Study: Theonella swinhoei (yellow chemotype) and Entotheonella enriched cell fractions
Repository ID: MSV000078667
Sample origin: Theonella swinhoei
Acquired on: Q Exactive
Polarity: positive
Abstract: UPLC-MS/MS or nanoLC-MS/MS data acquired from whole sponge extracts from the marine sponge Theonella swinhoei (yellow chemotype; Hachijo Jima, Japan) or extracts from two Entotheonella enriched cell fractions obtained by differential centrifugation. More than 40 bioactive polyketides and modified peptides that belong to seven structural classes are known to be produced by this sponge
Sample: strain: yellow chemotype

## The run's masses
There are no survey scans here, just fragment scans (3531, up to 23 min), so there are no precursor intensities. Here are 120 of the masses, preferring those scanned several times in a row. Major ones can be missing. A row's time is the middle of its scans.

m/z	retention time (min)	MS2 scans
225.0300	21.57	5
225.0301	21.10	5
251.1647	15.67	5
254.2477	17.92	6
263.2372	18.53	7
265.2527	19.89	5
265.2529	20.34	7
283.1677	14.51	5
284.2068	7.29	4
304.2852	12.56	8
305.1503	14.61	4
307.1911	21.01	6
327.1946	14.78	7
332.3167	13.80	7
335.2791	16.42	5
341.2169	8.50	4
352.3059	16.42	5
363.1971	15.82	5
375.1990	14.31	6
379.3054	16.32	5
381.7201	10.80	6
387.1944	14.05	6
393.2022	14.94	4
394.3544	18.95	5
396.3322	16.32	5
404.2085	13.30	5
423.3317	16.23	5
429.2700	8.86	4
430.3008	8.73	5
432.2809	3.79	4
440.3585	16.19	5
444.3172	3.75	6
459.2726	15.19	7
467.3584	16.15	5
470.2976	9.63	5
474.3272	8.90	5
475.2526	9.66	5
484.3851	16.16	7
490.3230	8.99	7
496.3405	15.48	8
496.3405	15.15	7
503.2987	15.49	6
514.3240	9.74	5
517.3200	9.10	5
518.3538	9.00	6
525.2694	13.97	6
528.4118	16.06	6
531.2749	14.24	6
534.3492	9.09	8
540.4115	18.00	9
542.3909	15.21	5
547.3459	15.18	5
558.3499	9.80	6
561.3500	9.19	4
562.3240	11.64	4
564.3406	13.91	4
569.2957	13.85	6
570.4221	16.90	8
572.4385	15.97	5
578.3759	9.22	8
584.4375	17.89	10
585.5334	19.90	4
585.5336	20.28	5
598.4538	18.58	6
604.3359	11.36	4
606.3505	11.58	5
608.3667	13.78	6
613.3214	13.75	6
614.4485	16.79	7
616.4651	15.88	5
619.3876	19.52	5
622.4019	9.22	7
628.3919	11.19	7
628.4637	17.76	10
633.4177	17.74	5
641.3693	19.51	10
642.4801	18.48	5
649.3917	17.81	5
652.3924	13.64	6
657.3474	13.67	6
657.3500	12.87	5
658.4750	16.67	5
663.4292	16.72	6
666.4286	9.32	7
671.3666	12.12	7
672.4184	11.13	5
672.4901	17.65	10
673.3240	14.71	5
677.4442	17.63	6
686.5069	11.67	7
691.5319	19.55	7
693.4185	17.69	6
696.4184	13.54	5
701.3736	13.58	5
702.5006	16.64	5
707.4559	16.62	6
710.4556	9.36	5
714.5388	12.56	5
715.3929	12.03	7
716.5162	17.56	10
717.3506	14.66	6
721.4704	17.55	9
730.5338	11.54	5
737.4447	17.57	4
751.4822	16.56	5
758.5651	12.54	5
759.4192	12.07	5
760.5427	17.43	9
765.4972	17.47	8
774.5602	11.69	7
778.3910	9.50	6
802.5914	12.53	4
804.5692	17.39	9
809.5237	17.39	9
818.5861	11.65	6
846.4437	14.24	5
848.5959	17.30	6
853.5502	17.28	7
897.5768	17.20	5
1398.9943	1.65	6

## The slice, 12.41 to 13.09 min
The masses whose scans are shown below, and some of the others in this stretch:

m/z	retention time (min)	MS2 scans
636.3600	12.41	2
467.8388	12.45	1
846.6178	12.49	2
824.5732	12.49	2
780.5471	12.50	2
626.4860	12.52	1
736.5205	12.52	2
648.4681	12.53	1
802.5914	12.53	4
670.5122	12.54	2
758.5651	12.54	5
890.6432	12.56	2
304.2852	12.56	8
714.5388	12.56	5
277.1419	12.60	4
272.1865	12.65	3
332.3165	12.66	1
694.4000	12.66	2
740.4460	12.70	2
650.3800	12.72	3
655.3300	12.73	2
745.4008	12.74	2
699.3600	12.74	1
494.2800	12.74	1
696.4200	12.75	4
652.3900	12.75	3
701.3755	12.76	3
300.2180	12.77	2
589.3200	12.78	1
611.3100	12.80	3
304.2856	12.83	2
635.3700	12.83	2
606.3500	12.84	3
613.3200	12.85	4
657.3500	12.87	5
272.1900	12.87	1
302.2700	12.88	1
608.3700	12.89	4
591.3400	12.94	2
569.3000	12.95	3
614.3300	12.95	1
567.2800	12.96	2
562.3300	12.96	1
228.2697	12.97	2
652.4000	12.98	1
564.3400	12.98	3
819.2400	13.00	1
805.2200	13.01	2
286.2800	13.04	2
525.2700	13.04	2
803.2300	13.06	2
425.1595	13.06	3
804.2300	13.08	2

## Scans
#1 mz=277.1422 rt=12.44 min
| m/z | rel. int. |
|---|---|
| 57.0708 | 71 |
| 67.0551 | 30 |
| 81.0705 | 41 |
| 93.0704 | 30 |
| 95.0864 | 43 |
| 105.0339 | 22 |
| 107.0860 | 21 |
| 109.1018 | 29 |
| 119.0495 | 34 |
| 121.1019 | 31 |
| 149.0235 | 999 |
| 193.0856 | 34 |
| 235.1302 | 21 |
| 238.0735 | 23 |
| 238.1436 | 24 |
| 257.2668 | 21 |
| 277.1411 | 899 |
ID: Best ion formula, uncertain: C14H22NaO4+. Another ion of the same compound would help confirm this.

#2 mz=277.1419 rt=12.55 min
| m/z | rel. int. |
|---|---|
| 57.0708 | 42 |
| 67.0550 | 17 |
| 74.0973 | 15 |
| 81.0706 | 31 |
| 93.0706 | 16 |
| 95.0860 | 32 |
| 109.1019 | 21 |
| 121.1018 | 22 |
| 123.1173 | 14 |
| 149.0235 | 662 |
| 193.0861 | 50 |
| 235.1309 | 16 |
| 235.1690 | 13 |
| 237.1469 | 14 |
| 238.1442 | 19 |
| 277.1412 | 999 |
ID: Ion formula C14H22NaO4+; adduct and structure open. Another ion of the same compound would help confirm this.

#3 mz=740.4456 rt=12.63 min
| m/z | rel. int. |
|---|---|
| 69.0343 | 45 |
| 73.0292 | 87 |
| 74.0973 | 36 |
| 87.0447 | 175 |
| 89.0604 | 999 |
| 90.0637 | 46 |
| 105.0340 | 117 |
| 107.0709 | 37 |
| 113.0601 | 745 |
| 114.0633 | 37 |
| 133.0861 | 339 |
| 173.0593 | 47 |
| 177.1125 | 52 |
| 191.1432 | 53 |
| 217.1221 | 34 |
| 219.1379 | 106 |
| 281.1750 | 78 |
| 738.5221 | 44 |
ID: Formula candidates: C35H66NO15+, score 0.26. By mass alone: 89.0604 C4H9O2+, 87.0447 C4H7O2+, 73.0292 C3H5O2+.

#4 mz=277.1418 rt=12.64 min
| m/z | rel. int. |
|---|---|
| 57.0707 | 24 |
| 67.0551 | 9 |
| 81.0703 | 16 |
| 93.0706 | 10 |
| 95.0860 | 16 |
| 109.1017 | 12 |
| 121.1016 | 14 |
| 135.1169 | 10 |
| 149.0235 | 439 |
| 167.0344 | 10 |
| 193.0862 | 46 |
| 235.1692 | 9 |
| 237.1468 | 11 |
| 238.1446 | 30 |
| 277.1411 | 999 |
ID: Ion formula C14H22NaO4+; adduct and structure open. Another ion of the same compound would help confirm this.

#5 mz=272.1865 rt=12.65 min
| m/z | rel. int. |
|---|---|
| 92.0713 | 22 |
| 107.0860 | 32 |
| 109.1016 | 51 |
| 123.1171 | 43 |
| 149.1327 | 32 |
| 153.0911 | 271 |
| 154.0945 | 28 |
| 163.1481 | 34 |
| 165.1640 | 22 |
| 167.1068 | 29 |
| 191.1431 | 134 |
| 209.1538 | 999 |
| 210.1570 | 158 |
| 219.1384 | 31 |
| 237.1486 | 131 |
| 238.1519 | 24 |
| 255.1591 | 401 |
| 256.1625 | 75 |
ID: Ion formula C14H26NO4+; adduct and structure open.
Peaks: m/z 255.1591 C14H23O4+; m/z 237.1486 C14H21O3+; m/z 209.1538 C13H21O2+; m/z 191.1431 C13H19O+; m/z 153.0911 C9H13O2+; m/z 123.1171 C9H15+; m/z 109.1016 C8H13+

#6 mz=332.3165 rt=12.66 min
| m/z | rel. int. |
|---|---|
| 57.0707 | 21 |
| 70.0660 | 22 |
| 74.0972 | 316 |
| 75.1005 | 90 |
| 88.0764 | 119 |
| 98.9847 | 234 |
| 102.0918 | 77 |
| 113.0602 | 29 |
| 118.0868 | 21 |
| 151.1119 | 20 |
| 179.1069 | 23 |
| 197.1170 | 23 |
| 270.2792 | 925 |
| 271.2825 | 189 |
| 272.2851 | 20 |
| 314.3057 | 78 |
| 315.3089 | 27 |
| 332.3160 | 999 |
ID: C19H42NO3+; most likely C19H41NO3 as [M+H]+. No structure assigned.
Possible structures for C19H41NO3 [M+H]+ (probability): CCCCCCCCCCCCCN(CCO)CCOCCO (in silico): 16%; none of these: 84%
Peaks: m/z 332.3160 C19H42NO3+ (precursor); m/z 314.3057 C19H40NO2+; m/z 270.2792 C17H36NO+; m/z 102.0918 C5H12NO+; m/z 88.0764 C4H10NO+; m/z 74.0972 C4H12N+

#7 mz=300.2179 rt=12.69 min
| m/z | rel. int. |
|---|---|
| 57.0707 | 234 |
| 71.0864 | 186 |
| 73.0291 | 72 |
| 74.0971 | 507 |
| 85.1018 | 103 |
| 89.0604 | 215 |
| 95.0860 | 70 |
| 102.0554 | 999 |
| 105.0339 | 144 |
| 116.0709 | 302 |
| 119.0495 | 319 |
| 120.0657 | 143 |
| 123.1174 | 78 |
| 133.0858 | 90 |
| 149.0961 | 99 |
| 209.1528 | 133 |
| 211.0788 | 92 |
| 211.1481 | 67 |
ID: A weak lead: FA 12:1 amide of threonine, C16H29NO4, [M+H]+.
Peaks: m/z 211.1481 C16H19+; m/z 149.0961 C10H13O+; m/z 123.1174 C9H15+; m/z 120.0657 C4H10NO3+; m/z 119.0495 C8H7O+; m/z 116.0709 C5H10NO2+; m/z 105.0339 C7H5O+; m/z 102.0554 C4H8NO2+; m/z 95.0860 C7H11+; m/z 85.1018 C6H13+; m/z 74.0971 C4H12N+; m/z 73.0291 C3H5O2+; m/z 71.0864 C5H11+; m/z 57.0707 C4H9+

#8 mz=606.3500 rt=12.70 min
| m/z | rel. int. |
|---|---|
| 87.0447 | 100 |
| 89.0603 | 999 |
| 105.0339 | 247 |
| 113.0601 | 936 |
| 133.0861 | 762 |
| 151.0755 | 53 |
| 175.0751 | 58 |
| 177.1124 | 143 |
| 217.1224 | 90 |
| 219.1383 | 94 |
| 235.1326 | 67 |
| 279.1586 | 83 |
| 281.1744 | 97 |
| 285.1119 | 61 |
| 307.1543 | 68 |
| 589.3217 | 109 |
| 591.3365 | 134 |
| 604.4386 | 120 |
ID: By mass alone: 89.0603 C4H9O2+, 87.0447 C4H7O2+.

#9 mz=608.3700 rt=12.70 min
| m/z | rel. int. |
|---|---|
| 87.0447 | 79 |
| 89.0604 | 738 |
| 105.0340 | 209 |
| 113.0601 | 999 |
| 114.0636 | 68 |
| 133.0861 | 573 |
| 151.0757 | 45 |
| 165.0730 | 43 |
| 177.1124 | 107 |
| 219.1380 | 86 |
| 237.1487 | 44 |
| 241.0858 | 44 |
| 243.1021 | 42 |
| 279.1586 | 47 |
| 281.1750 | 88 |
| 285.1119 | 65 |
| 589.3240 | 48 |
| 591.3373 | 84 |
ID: By mass alone: 113.0601 C6H9O2+, 89.0604 C4H9O2+, 87.0447 C4H7O2+.

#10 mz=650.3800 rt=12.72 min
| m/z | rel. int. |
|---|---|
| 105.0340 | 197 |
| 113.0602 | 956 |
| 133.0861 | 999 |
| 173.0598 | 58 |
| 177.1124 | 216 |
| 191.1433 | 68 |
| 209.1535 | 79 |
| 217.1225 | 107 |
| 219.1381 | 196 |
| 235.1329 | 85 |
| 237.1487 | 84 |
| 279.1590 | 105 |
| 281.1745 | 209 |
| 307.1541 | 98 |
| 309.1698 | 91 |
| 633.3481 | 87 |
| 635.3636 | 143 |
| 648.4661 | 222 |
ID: Formula candidates: C35H57NO8P+, score 0.09. By mass alone: 113.0602 C6H9O2+.

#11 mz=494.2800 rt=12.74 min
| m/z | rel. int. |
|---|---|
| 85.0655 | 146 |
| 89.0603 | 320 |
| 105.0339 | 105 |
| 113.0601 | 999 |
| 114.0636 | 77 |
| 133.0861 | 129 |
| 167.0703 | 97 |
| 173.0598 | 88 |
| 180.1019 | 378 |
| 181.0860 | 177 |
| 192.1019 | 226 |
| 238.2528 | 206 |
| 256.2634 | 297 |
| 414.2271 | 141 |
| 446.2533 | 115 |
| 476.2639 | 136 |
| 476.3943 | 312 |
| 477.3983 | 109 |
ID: By mass alone: 89.0603 C4H9O2+, 85.0655 C5H9O+.

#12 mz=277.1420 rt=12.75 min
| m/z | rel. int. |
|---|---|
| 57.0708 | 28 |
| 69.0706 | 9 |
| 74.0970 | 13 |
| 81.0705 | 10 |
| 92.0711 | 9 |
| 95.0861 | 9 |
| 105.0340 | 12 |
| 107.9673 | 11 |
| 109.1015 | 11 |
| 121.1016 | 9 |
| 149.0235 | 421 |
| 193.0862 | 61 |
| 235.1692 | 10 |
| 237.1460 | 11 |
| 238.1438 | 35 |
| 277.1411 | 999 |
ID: Ion formula C14H22NaO4+; adduct and structure open. Another ion of the same compound would help confirm this.

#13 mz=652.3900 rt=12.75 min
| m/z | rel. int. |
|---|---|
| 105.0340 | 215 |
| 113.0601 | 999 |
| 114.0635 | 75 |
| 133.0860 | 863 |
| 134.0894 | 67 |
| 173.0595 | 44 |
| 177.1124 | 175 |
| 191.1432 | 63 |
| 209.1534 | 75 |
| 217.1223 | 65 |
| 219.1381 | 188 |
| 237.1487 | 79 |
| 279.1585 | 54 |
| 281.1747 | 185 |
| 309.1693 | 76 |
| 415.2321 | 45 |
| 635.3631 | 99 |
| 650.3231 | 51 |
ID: Best ion formula, uncertain: C31H58NO13+.
Peaks: m/z 635.3631 C31H55O13+; m/z 309.1693 C17H25O5+; m/z 281.1747 C16H25O4+; m/z 237.1487 C14H21O3+; m/z 219.1381 C14H19O2+; m/z 217.1223 C14H17O2+; m/z 191.1432 C13H19O+; m/z 177.1124 C8H17O4+; m/z 173.0595 C11H9O2+; m/z 113.0601 C6H9O2+; m/z 105.0340 C7H5O+

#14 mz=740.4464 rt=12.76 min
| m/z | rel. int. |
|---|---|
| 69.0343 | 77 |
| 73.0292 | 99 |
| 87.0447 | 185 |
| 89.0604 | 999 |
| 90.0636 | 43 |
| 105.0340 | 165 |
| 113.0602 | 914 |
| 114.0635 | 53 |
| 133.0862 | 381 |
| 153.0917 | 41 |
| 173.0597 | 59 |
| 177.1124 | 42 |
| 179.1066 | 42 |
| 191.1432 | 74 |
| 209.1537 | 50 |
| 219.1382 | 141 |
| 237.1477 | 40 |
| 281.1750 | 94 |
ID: Formula candidates: C35H66NO15+, score 0.12. By mass alone: 113.0602 C6H9O2+, 89.0604 C4H9O2+, 87.0447 C4H7O2+, 73.0292 C3H5O2+, 69.0343 C4H5O+.

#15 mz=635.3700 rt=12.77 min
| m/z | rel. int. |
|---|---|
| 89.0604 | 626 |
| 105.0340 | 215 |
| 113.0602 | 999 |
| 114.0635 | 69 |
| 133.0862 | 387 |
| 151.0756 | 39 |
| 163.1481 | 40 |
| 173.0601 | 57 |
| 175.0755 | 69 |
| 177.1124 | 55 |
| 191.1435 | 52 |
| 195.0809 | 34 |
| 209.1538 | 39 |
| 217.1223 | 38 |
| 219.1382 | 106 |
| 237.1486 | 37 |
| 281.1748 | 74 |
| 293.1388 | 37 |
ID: By mass alone: 113.0602 C6H9O2+, 89.0604 C4H9O2+.

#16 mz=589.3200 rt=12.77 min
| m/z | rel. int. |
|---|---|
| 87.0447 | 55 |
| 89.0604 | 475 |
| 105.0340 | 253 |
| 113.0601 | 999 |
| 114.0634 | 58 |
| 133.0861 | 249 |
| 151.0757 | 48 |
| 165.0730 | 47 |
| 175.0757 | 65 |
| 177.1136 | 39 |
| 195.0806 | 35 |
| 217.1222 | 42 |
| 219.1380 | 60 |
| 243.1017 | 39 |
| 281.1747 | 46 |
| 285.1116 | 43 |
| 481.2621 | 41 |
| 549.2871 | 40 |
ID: By mass alone: 89.0604 C4H9O2+, 87.0447 C4H7O2+.

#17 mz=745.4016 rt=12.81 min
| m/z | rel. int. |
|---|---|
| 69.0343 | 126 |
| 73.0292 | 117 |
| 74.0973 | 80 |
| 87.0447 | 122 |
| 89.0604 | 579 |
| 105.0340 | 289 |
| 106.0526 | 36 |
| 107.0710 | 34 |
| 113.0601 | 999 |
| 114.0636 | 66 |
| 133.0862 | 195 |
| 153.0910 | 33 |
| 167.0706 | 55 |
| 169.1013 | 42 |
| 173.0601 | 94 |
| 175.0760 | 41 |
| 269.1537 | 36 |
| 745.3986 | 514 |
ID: By mass alone: 89.0604 C4H9O2+, 87.0447 C4H7O2+, 74.0973 C4H12N+, 73.0292 C3H5O2+, 69.0343 C4H5O+.

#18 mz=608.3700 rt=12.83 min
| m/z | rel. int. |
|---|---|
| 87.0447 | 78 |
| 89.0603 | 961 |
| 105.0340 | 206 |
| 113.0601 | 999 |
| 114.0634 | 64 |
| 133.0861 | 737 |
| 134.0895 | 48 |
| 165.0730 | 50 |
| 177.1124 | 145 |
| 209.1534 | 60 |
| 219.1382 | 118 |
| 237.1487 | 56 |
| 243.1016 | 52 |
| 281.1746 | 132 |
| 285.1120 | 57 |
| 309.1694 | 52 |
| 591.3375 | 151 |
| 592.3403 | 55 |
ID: Formula candidates: C33H55NO7P+, score 0.26. By mass alone: 89.0603 C4H9O2+, 87.0447 C4H7O2+.

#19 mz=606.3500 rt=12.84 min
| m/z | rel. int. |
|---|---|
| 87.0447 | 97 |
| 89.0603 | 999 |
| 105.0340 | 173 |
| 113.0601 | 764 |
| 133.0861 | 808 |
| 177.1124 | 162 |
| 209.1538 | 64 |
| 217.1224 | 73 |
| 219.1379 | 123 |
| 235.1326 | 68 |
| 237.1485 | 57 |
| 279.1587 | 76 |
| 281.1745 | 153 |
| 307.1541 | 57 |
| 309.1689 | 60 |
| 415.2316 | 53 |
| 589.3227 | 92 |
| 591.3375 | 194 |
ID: By mass alone: 89.0603 C4H9O2+, 87.0447 C4H7O2+.

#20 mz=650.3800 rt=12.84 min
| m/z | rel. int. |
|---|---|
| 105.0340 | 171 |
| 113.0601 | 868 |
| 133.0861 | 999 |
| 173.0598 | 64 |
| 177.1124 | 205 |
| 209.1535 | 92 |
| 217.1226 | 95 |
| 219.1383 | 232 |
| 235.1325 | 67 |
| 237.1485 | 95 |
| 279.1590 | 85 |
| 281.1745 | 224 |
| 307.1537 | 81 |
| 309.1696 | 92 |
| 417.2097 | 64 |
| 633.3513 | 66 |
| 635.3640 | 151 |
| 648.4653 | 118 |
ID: Formula candidates: C37H52N3O7+, score 0.16.

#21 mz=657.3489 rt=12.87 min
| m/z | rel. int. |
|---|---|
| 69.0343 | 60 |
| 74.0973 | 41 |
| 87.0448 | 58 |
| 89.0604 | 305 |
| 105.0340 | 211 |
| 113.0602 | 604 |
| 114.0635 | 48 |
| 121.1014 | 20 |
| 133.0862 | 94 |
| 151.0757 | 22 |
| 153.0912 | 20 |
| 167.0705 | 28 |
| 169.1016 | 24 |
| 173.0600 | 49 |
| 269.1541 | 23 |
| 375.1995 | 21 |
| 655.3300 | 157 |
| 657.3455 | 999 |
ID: By mass alone: 113.0602 C6H9O2+, 89.0604 C4H9O2+, 87.0448 C4H7O2+, 74.0973 C4H12N+, 69.0343 C4H5O+.

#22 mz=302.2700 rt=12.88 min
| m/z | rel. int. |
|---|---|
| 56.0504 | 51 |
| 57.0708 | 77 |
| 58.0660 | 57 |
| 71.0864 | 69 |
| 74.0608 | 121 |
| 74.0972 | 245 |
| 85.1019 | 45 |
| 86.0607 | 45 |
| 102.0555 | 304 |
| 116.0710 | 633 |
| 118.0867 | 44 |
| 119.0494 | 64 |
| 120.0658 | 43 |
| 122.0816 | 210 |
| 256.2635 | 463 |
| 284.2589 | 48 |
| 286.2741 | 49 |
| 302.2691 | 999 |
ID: Ion formula C17H36NO3+; adduct and structure open.
Peaks: m/z 302.2691 C17H36NO3+ (precursor); m/z 284.2589 C17H34NO2+; m/z 256.2635 C16H34NO+; m/z 122.0816 C4H12NO3+; m/z 120.0658 C4H10NO3+; m/z 118.0867 C5H12NO2+; m/z 116.0710 C5H10NO2+; m/z 102.0555 C4H8NO2+; m/z 86.0607 C4H8NO+; m/z 85.1019 C6H13+; m/z 74.0972 C4H12N+; m/z 74.0608 C3H8NO+; m/z 71.0864 C5H11+; m/z 58.0660 C3H8N+; m/z 57.0708 C4H9+; m/z 56.0504 C3H6N+

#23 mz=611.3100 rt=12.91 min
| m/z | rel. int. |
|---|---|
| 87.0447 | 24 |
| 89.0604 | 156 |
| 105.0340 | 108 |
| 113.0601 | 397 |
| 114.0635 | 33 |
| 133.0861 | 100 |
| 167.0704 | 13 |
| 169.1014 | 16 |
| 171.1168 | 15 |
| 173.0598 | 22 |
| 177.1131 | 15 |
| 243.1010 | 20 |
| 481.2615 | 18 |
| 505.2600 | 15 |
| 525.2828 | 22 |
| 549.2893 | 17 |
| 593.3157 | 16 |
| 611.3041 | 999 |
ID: By mass alone: 89.0604 C4H9O2+, 87.0447 C4H7O2+.

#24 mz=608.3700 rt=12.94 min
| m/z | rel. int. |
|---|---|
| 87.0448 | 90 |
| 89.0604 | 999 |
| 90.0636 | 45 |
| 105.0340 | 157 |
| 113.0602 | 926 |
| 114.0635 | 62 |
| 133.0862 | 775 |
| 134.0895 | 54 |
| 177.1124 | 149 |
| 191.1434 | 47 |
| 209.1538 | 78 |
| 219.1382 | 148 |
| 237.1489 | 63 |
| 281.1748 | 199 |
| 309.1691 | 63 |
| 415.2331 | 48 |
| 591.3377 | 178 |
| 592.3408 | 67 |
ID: By mass alone: 113.0602 C6H9O2+, 89.0604 C4H9O2+, 87.0448 C4H7O2+.

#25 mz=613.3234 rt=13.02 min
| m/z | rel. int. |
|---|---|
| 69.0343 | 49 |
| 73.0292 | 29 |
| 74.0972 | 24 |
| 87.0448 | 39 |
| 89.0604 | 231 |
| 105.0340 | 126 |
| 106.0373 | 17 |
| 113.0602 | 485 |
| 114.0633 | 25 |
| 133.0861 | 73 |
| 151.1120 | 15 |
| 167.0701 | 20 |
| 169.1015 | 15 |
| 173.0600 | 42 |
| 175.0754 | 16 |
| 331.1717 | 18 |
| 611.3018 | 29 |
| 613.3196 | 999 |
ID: Formula candidates: C31H49O12+, score 0.66. If right, neutral C31H48O12, [M+H]+. Assuming C31H49O12+: fragment formulas: 173.0600 C11H9O2+, 167.0701 C9H11O3+, 113.0602 C6H9O2+, 105.0340 C7H5O+, 89.0604 C4H9O2+, 87.0448 C4H7O2+, 73.0292 C3H5O2+, 69.0343 C4H5O+.

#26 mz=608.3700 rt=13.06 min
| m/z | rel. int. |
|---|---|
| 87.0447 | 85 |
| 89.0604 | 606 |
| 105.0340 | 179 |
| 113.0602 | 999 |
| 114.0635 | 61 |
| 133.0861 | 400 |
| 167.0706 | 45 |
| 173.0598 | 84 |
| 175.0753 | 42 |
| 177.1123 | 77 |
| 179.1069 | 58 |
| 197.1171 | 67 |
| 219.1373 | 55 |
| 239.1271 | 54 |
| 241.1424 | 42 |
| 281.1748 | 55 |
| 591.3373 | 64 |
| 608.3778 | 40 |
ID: By mass alone: 113.0602 C6H9O2+, 89.0604 C4H9O2+, 87.0447 C4H7O2+.

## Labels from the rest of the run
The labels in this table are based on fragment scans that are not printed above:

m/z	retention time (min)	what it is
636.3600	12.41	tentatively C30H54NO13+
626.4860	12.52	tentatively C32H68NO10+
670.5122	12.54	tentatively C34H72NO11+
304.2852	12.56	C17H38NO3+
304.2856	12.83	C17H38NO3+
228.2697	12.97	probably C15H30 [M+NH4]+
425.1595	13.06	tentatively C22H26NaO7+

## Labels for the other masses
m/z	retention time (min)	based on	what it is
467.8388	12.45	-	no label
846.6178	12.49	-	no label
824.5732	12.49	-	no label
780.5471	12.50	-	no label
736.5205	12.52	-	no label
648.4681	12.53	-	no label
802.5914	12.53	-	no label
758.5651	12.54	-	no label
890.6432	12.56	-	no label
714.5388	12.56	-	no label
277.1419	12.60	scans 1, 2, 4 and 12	tentatively C14H22NaO4+
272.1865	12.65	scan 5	C14H26NO4+
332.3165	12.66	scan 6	probably C19H41NO3 [M+H]+
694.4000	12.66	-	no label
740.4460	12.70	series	likely an ethoxylated polymer, in a series 44.026 Da apart in neutral mass
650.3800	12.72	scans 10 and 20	no label
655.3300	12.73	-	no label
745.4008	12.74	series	likely an ethoxylated polymer, in a series 44.026 Da apart in neutral mass
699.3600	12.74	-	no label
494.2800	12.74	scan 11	no label
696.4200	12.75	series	likely an ethoxylated polymer, in a series 44.026 Da apart in neutral mass
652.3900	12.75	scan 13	tentatively C31H58NO13+
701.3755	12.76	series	likely an ethoxylated polymer, in a series 44.026 Da apart in neutral mass
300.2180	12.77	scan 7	tentatively FA 12:1 amide of threonine, C16H29NO4 [M+H]+
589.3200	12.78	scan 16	no label
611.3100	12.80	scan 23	no label
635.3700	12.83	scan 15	no label
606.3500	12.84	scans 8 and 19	no label
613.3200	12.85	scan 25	no label
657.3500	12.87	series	likely an ethoxylated polymer, in a series 44.026 Da apart in neutral mass
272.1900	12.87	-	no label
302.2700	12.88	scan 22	C17H36NO3+
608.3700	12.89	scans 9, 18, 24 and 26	no label
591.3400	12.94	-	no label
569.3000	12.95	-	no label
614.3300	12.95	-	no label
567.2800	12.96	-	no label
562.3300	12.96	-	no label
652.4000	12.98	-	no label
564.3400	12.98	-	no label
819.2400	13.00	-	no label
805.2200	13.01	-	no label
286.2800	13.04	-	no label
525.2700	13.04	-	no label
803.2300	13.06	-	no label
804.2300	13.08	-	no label